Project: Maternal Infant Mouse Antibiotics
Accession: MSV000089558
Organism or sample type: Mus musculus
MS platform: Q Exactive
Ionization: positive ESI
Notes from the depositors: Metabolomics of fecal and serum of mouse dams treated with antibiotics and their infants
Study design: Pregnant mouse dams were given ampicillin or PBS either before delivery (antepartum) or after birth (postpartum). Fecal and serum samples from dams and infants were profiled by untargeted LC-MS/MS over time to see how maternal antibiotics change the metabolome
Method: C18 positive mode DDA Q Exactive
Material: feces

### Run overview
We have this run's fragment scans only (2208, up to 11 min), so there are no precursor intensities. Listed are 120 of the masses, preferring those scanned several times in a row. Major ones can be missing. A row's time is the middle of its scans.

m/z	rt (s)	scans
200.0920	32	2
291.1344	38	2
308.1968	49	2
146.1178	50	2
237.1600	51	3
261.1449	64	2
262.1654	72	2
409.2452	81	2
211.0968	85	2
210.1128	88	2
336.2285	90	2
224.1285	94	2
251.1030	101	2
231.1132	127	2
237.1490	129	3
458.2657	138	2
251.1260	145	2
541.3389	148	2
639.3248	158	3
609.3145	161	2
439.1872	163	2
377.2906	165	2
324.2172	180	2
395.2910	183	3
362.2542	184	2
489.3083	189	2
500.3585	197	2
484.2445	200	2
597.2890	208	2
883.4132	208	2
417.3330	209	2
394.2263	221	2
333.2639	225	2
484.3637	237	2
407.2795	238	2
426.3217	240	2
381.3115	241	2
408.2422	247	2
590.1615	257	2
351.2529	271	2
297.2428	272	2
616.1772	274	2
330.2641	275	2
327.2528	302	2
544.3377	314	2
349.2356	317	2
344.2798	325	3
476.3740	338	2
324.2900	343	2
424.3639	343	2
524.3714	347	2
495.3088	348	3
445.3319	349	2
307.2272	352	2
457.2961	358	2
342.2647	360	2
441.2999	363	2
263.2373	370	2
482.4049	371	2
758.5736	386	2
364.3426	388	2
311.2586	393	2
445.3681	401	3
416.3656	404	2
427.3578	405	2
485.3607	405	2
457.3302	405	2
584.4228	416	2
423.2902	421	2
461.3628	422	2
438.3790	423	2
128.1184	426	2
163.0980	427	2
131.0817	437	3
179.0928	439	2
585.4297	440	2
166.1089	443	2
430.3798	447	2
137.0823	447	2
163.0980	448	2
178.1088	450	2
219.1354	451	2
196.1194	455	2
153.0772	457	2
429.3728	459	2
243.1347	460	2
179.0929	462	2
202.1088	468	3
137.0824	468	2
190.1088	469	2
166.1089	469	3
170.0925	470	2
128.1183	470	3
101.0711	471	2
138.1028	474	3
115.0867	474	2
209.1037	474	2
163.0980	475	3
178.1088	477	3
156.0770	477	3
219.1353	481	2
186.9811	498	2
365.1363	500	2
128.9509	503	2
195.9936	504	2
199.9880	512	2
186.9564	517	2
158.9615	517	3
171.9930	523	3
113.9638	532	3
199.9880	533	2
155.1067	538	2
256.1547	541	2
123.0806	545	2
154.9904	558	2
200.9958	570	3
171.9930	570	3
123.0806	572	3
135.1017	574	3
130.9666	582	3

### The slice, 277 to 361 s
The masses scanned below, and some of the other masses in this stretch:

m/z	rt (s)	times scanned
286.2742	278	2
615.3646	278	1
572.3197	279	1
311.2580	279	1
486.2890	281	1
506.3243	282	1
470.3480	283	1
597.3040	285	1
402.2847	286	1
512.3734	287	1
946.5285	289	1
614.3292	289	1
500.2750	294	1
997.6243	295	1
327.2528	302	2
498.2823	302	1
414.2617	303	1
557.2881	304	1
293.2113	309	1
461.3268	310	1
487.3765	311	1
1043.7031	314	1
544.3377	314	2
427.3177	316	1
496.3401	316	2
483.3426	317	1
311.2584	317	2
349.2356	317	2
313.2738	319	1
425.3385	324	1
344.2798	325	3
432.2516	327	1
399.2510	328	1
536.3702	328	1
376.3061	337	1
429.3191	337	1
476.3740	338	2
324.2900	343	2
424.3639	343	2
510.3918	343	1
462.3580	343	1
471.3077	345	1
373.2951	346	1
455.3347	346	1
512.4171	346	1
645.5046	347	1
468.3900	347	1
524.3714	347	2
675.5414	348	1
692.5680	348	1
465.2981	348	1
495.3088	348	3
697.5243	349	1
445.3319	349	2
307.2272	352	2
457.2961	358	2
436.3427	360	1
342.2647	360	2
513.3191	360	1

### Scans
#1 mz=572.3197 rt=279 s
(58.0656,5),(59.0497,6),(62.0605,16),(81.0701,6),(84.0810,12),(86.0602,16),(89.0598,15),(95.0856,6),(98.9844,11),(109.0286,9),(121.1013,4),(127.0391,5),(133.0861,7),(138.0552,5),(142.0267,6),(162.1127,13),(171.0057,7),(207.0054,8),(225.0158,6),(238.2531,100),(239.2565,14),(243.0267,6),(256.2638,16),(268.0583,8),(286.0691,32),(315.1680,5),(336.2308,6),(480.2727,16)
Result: By mass alone: 162.1127 C7H16NO3+, 133.0861 C6H13O3+, 127.0391 C6H7O3+, 109.0286 C6H5O2+, 95.0856 C7H11+, 89.0598 C4H9O2+, 86.0602 C4H8NO+, 84.0810 C5H10N+, 81.0701 C6H9+, 62.0605 C2H8NO+, 59.0497 C3H7O+. Candidate ion formulas, none certain: C25H51NO11P+, score 0.37; C30H47NNaO8+, score 0.08.

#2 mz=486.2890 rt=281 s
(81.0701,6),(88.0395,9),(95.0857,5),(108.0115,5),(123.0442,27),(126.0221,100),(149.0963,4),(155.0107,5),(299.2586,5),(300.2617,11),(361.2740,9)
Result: Best ion formula, uncertain: C25H44NO6S+.
Annotated peaks: 81.0701 C6H9+; 88.0395 C3H6NO2+; 95.0857 C7H11+; 108.0115 C2H6NO2S+; 123.0442 C7H7O2+; 126.0221 C2H8NO3S+; 149.0963 C10H13O+; 299.2586 C18H35O3+ loss of C7H9NO3S; 361.2740 C23H37O3+ loss of C2H7NO3S

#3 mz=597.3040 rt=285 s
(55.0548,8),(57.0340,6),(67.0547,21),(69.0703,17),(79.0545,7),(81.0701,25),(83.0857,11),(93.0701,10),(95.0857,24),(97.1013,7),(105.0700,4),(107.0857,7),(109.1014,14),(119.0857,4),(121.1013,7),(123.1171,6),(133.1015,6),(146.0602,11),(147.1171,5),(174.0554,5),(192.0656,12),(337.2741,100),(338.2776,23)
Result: A weak lead: LPI 18:2, C27H49O12P, [M+H]+.
Annotated peaks: 55.0548 C4H7+; 57.0340 C3H5O+; 67.0547 C5H7+; 69.0703 C5H9+; 79.0545 C6H7+; 81.0701 C6H9+; 83.0857 C6H11+; 93.0701 C7H9+; 95.0857 C7H11+; 97.1013 C7H13+; 105.0700 C8H9+; 107.0857 C8H11+; 109.1014 C8H13+; 119.0857 C9H11+; 123.1171 C9H15+; 133.1015 C10H13+; 147.1171 C11H15+; 337.2741 C21H37O3+

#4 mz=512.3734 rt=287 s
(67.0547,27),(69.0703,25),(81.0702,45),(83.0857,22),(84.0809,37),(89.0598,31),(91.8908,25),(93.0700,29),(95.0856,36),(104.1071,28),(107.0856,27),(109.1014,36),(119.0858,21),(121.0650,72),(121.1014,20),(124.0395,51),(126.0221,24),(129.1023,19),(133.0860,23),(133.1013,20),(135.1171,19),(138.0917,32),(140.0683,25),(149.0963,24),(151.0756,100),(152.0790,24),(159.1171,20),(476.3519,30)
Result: Best ion formula, uncertain: C32H50NO4+.
Annotated peaks: 67.0547 C5H7+; 69.0703 C5H9+; 81.0702 C6H9+; 83.0857 C6H11+; 84.0809 C5H10N+; 93.0700 C7H9+; 95.0856 C7H11+; 104.1071 C5H14NO+; 107.0856 C8H11+; 109.1014 C8H13+; 119.0858 C9H11+; 121.0650 C8H9O+; 124.0395 C6H6NO2+; 133.1013 C10H13+; 135.1171 C10H15+; 138.0917 C8H12NO+; 149.0963 C10H13O+; 151.0756 C9H11O2+; 159.1171 C12H15+; 476.3519 C32H46NO2+ loss of 2 H2O

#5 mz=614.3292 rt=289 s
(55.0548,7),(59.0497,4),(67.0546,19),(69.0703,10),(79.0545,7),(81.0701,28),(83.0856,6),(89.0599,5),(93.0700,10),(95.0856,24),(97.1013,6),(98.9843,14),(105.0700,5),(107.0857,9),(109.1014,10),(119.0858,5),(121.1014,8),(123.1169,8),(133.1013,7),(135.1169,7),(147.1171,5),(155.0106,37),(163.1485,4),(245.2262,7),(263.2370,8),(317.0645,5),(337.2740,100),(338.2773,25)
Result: Appears at about the same time as scan 3, and the two masses fit one molecule, C27H49O12P, as [M+H]+ there and [M+NH4]+ here. A weak lead: LPI 18:2, C27H49O12P, [M+NH4]+.
Annotated peaks: 55.0548 C4H7+; 59.0497 C3H7O+; 67.0546 C5H7+; 69.0703 C5H9+; 79.0545 C6H7+; 81.0701 C6H9+; 83.0856 C6H11+; 89.0599 C4H9O2+; 93.0700 C7H9+; 95.0856 C7H11+; 97.1013 C7H13+; 98.9843 H4O4P+; 105.0700 C8H9+; 107.0857 C8H11+; 109.1014 C8H13+; 119.0858 C9H11+; 123.1169 C9H15+; 133.1013 C10H13+; 135.1169 C10H15+; 147.1171 C11H15+; 155.0106 C3H8O5P+; 163.1485 C12H19+; 245.2262 C18H29+; 263.2370 C18H31O+; 317.0645 C9H18O10P+; 337.2740 C21H37O3+

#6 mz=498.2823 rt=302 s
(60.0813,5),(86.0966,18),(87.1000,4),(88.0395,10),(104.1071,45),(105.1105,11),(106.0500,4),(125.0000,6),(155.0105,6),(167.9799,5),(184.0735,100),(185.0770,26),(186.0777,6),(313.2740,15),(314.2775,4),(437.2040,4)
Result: A weak lead: LPS 16:0, C22H44NO9P, [M+H]+.
Annotated peaks: 60.0813 C3H10N+; 86.0966 C5H12N+; 88.0395 C3H6NO2+; 104.1071 C5H14NO+; 106.0500 C3H8NO3+; 125.0000 C2H6O4P+; 155.0105 C3H8O5P+; 184.0735 C5H15NO4P+; 313.2740 C19H37O3+ loss of C3H8NO6P

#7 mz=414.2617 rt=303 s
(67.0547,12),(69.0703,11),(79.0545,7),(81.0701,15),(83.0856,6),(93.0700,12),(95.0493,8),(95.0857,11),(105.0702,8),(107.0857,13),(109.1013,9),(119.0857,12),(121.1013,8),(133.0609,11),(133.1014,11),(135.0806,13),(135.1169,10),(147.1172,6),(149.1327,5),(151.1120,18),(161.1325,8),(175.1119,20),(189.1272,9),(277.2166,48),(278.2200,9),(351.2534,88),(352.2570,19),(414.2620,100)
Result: By mass alone: 161.1325 C12H17+, 151.1120 C10H15O+, 149.1327 C11H17+, 147.1172 C11H15+, 135.1169 C10H15+, 135.0806 C9H11O+, 133.1014 C10H13+, 119.0857 C9H11+, 109.1013 C8H13+, 107.0857 C8H11+, 105.0702 C8H9+, 95.0857 C7H11+, 95.0493 C6H7O+, 93.0700 C7H9+, 83.0856 C6H11+, 81.0701 C6H9+, 79.0545 C6H7+, 69.0703 C5H9+, 67.0547 C5H7+. Candidate ion formulas, none certain: C18H41NO7P+, score 0.10.

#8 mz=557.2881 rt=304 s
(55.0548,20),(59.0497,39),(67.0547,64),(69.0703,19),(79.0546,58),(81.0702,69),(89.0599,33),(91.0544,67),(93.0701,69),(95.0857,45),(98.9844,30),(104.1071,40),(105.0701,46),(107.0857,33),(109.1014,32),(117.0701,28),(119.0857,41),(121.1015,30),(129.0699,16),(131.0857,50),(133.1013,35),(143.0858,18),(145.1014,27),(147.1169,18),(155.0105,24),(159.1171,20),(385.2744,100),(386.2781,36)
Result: By mass alone: 159.1171 C12H15+, 147.1169 C11H15+, 145.1014 C11H13+, 143.0858 C11H11+, 133.1013 C10H13+, 131.0857 C10H11+, 129.0699 C10H9+, 119.0857 C9H11+, 117.0701 C9H9+, 109.1014 C8H13+, 107.0857 C8H11+, 105.0701 C8H9+, 104.1071 C5H14NO+, 95.0857 C7H11+, 93.0701 C7H9+, 91.0544 C7H7+, 89.0599 C4H9O2+, 81.0702 C6H9+, 79.0546 C6H7+, 69.0703 C5H9+, 67.0547 C5H7+, 59.0497 C3H7O+, 55.0548 C4H7+.

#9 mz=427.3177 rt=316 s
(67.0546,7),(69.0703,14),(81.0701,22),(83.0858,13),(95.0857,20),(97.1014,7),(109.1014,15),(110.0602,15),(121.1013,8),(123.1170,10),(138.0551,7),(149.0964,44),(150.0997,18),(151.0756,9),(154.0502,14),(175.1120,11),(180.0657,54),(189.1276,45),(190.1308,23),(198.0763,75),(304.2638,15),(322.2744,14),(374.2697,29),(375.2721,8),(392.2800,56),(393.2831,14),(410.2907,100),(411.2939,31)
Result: Best ion formula, uncertain: C23H43N2O5+. Another ion of the same compound would help confirm this.
Annotated peaks: 67.0546 C5H7+; 69.0703 C5H9+; 81.0701 C6H9+; 83.0858 C6H11+; 95.0857 C7H11+; 97.1014 C7H13+; 109.1014 C8H13+; 110.0602 C6H8NO+; 123.1170 C9H15+; 138.0551 C7H8NO2+; 149.0964 C10H13O+; 151.0756 C9H11O2+; 154.0502 C7H8NO3+; 175.1120 C12H15O+; 180.0657 C9H10NO3+; 189.1276 C13H17O+; 198.0763 C9H12NO4+; 304.2638 C20H34NO+ loss of C3H9NO4; 322.2744 C20H36NO2+ loss of C3H7NO3; 374.2697 C23H36NO3+ loss of 2 H2O + NH3; 392.2800 C23H38NO4+ loss of H2O + NH3; 410.2907 C23H40NO5+ loss of NH3

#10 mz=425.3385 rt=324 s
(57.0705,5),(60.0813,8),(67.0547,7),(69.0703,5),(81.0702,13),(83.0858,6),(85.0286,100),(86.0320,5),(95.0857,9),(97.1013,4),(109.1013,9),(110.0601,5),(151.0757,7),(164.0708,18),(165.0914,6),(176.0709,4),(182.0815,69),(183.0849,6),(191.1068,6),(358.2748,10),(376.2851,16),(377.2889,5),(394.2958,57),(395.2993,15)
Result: Precursor loses CH5N to 394.2958. By mass alone: 165.0914 C10H13O2+, 151.0757 C9H11O2+, 109.1013 C8H13+, 95.0857 C7H11+, 85.0286 C4H5O2+, 83.0858 C6H11+, 81.0702 C6H9+, 69.0703 C5H9+, 67.0547 C5H7+, 60.0813 C3H10N+. Candidate ion formulas, none certain: C24H45N2O4+, score 0.40.

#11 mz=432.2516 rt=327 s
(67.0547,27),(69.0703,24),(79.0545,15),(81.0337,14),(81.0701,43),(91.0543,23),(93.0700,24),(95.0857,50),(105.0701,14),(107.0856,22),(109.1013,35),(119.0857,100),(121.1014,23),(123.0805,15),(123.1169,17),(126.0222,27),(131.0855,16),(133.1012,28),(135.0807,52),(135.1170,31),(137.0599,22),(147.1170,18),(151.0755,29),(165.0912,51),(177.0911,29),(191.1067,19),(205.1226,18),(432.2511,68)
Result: Best ion formula, uncertain: C23H39KNO4+. Another ion of the same compound would help confirm this.
Annotated peaks: 67.0547 C5H7+; 69.0703 C5H9+; 79.0545 C6H7+; 81.0337 C5H5O+; 81.0701 C6H9+; 91.0543 C7H7+; 93.0700 C7H9+; 95.0857 C7H11+; 105.0701 C8H9+; 107.0856 C8H11+; 109.1013 C8H13+; 119.0857 C9H11+; 123.0805 C8H11O+; 123.1169 C9H15+; 131.0855 C10H11+; 133.1012 C10H13+; 135.0807 C9H11O+; 135.1170 C10H15+; 137.0599 C8H9O2+; 147.1170 C11H15+; 151.0755 C9H11O2+; 165.0912 C10H13O2+; 177.0911 C11H13O2+; 191.1067 C12H15O2+; 205.1226 C13H17O2+; 432.2511 C23H39KNO4+ precursor

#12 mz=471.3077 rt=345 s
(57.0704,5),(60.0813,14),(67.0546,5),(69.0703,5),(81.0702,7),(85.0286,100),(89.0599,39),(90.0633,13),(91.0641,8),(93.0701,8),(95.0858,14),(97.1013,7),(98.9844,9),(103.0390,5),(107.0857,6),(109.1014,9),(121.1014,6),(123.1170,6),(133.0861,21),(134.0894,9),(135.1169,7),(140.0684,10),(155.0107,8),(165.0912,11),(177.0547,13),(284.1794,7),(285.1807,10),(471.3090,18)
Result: By mass alone: 165.0912 C10H13O2+, 135.1169 C10H15+, 133.0861 C6H13O3+, 123.1170 C9H15+, 109.1014 C8H13+, 107.0857 C8H11+, 97.1013 C7H13+, 95.0858 C7H11+, 93.0701 C7H9+, 89.0599 C4H9O2+, 85.0286 C4H5O2+, 81.0702 C6H9+, 69.0703 C5H9+, 60.0813 C3H10N+, 57.0704 C4H9+.

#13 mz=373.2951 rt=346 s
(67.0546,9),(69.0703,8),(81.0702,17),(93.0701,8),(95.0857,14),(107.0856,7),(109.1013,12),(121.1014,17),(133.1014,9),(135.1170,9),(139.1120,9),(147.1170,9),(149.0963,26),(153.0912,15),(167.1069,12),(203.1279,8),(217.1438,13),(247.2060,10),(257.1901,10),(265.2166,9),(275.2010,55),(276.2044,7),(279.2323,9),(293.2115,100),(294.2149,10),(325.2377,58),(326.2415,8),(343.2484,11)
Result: Best ion formula, uncertain: C21H41O5+.
Annotated peaks: 67.0546 C5H7+; 69.0703 C5H9+; 81.0702 C6H9+; 93.0701 C7H9+; 95.0857 C7H11+; 107.0856 C8H11+; 109.1013 C8H13+; 133.1014 C10H13+; 135.1170 C10H15+; 139.1120 C9H15O+; 147.1170 C11H15+; 149.0963 C10H13O+; 153.0912 C9H13O2+; 167.1069 C10H15O2+; 203.1279 C10H19O4+ loss of C11H22O; 217.1438 C11H21O4+ loss of C10H20O; 257.1901 C18H25O+; 275.2010 C18H27O2+; 279.2323 C18H31O2+; 293.2115 C18H29O3+; 325.2377 C19H33O4+; 343.2484 C19H35O5+ loss of C2H6

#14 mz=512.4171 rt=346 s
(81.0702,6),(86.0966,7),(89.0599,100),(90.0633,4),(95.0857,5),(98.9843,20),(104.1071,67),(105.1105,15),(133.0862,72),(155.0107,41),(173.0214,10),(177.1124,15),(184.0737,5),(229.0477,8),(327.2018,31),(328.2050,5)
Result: Ion formula C26H58NO8+; adduct and structure open. Likely class: Organooxygen compounds. A better scan would help confirm this.
Annotated peaks: 81.0702 C6H9+; 89.0599 C4H9O2+; 95.0857 C7H11+; 133.0862 C6H13O3+; 177.1124 C8H17O4+; 327.2018 C14H31O8+ loss of C12H27N

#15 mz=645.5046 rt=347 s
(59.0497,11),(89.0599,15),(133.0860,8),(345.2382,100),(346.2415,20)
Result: By mass alone: 133.0860 C6H13O3+, 89.0599 C4H9O2+, 59.0497 C3H7O+. Candidate ion formulas, none certain: C35H69N2O8+, score 0.23.

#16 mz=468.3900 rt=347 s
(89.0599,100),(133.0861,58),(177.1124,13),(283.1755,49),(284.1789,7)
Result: C24H54NO7+; most likely C24H50O7 as [M+NH4]+. No structure assigned. Likely class: Organooxygen compounds.
Annotated peaks: 283.1755 C12H27O7+ loss of C12H27N
Chance of each structure for C24H50O7 [M+NH4]+: Hexaethylene glycol monododecyl ether, CCCCCCCCCCCCOCCOCCOCCOCCOCCOCCO (0.15); CCCCCCCCCCC(C)OCCOCCOCCOCCOCCOCCO (in silico) (0.05); CCCCCCCC(CCCC)OCCOCCOCCOCCOCCOCCO (0.04); something else (0.76)

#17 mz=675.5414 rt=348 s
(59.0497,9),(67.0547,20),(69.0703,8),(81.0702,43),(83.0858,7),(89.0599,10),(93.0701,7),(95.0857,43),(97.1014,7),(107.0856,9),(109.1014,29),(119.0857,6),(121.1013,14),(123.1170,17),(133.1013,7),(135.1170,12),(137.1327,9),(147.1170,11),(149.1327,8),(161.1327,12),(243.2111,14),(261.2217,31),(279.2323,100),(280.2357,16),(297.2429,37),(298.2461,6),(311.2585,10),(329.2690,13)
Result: Candidate ion formulas, none certain: C38H75O9+, score 0.87. Top candidate: [M+H]+ of C38H74O9. Under C38H75O9+: peaks explained: 329.2690 C19H37O4+, 311.2585 C19H35O3+, 297.2429 C18H33O3+, 279.2323 C18H31O2+, 261.2217 C18H29O+, 243.2111 C18H27+, 161.1327 C12H17+, 149.1327 C11H17+, 147.1170 C11H15+, 137.1327 C10H17+, 135.1170 C10H15+, 133.1013 C10H13+, 123.1170 C9H15+, 119.0857 C9H11+, 109.1014 C8H13+, 107.0856 C8H11+, 97.1014 C7H13+, 95.0857 C7H11+, 93.0701 C7H9+, 83.0858 C6H11+, 81.0702 C6H9+, 69.0703 C5H9+, 67.0547 C5H7+, 59.0497 C3H7O+.

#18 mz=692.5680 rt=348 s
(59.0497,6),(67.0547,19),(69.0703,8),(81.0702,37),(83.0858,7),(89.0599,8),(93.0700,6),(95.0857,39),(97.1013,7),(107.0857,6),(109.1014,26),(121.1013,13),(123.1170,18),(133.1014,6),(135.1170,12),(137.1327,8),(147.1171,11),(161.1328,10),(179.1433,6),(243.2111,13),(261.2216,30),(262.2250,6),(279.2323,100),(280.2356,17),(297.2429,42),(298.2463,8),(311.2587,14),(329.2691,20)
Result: Best ion formula, uncertain: C38H78NO9+.
Annotated peaks: 59.0497 C3H7O+; 67.0547 C5H7+; 69.0703 C5H9+; 81.0702 C6H9+; 83.0858 C6H11+; 93.0700 C7H9+; 95.0857 C7H11+; 97.1013 C7H13+; 107.0857 C8H11+; 109.1014 C8H13+; 123.1170 C9H15+; 133.1014 C10H13+; 135.1170 C10H15+; 137.1327 C10H17+; 147.1171 C11H15+; 161.1328 C12H17+; 179.1433 C12H19O+; 243.2111 C18H27+; 261.2216 C18H29O+; 279.2323 C18H31O2+; 297.2429 C18H33O3+; 311.2587 C19H35O3+; 329.2691 C19H37O4+

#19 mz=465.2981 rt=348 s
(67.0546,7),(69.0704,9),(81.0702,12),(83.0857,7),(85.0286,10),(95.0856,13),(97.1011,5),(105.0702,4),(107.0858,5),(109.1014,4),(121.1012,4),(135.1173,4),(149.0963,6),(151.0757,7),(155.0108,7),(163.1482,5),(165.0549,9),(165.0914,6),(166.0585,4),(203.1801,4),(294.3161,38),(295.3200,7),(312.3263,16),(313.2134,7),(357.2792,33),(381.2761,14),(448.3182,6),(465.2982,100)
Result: C28H42NaO4+; most likely C28H42O4 as [M+Na]+. No structure assigned. A better scan would help confirm this.
Annotated peaks: 67.0546 C5H7+; 69.0704 C5H9+; 81.0702 C6H9+; 83.0857 C6H11+; 85.0286 C4H5O2+; 95.0856 C7H11+; 97.1011 C7H13+; 105.0702 C8H9+; 107.0858 C8H11+; 109.1014 C8H13+; 135.1173 C10H15+; 149.0963 C10H13O+; 151.0757 C9H11O2+; 163.1482 C12H19+; 165.0549 C9H9O3+; 165.0914 C10H13O2+; 203.1801 C15H23+; 313.2134 C19H30NaO2+ loss of C9H12O2; 357.2792 C24H37O2+ loss of C4H5NaO2; 381.2761 C24H38NaO2+ loss of C4H4O2; 465.2982 C28H42NaO4+ precursor

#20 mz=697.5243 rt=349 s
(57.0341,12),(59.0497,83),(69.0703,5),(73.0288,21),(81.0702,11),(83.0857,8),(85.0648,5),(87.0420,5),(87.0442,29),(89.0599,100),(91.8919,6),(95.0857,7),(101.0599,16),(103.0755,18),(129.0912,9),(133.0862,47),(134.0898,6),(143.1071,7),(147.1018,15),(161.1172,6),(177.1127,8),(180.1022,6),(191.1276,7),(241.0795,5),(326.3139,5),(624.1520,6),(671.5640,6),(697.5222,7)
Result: By mass alone: 161.1172 C8H17O3+, 147.1018 C7H15O3+, 143.1071 C8H15O2+, 133.0862 C6H13O3+, 129.0912 C7H13O2+, 103.0755 C5H11O2+, 101.0599 C5H9O2+, 95.0857 C7H11+, 89.0599 C4H9O2+, 87.0442 C4H7O2+, 83.0857 C6H11+, 81.0702 C6H9+, 73.0288 C3H5O2+, 59.0497 C3H7O+, 57.0341 C3H5O+. Candidate ion formulas, none certain: C40H73O9+, score 0.44.

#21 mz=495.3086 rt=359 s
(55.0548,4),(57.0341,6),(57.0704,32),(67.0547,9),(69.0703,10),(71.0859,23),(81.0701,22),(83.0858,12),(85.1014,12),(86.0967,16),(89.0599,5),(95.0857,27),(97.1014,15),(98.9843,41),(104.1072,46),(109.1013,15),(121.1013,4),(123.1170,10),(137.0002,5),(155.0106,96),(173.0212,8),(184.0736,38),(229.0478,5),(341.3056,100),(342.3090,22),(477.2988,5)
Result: By mass alone: 123.1170 C9H15+, 109.1013 C8H13+, 104.1072 C5H14NO+, 97.1014 C7H13+, 95.0857 C7H11+, 86.0967 C5H12N+, 85.1014 C6H13+, 83.0858 C6H11+, 81.0701 C6H9+, 71.0859 C5H11+, 69.0703 C5H9+, 67.0547 C5H7+, 57.0704 C4H9+, 57.0341 C3H5O+.

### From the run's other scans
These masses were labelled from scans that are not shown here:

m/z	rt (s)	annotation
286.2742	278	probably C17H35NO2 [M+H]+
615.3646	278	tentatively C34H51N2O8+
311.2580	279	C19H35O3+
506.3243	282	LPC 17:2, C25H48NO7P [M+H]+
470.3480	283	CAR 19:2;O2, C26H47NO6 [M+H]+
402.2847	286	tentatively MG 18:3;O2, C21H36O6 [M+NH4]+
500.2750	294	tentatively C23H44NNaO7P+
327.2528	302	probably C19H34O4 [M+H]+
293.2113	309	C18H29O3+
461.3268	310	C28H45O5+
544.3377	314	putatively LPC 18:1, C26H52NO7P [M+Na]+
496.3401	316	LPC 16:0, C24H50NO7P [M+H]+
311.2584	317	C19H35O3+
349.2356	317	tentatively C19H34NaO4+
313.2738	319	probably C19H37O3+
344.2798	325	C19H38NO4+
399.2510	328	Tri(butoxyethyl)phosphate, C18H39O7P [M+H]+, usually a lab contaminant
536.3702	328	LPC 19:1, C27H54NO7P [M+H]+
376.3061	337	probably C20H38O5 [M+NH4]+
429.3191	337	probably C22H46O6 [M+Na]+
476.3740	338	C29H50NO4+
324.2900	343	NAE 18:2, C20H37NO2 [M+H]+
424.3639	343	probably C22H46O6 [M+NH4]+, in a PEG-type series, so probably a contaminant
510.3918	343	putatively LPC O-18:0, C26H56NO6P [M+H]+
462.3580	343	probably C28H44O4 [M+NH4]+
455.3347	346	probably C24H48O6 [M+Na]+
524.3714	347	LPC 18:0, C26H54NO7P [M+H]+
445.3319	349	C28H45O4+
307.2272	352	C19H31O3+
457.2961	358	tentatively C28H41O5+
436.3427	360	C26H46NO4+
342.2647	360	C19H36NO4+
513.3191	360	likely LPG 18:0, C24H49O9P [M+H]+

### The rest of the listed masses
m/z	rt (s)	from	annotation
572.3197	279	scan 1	no label
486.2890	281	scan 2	tentatively C25H44NO6S+
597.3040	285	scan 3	tentatively LPI 18:2, C27H49O12P [M+H]+
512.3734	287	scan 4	tentatively C32H50NO4+
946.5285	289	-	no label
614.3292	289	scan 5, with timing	probably [M+NH4]+ of the molecule that gives 597.3040 (tentatively LPI 18:2)
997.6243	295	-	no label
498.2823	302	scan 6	tentatively LPS 16:0, C22H44NO9P [M+H]+
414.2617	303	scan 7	no label
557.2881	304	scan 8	no label
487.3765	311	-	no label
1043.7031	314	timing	probably [2M+H]+ of the molecule that gives 544.3377 (putatively LPC 18:1)
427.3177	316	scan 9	tentatively C23H43N2O5+
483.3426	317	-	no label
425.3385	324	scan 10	no label
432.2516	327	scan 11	tentatively C23H39KNO4+
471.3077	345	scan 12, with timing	probably [M+K]+ of the molecule that gives 455.3347 (C24H48O6)
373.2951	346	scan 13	tentatively C21H41O5+
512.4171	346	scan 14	probably C26H58NO8+, in a PEG-type series, so probably a contaminant
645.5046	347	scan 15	no label
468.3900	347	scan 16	probably C24H50O7 [M+NH4]+, in a PEG-type series, so probably a contaminant
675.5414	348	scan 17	no label
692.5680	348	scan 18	tentatively C38H78NO9+
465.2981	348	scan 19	probably C28H42O4 [M+Na]+
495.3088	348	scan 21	no label
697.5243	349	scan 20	no label

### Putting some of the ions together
- At 285 s, 2 masses probably come from one molecule, tentatively LPI 18:2 (C27H49O12P): 597.3040 [M+H]+ and 614.3292 [M+NH4]+.
- At 314 s, 2 masses probably come from one molecule, putatively LPC 18:1 (C26H52NO7P): 544.3377 [M+Na]+ and 1043.7031 [2M+H]+.
- At 346 s, 2 masses probably come from one molecule, C24H48O6: 455.3347 [M+Na]+ and 471.3077 [M+K]+.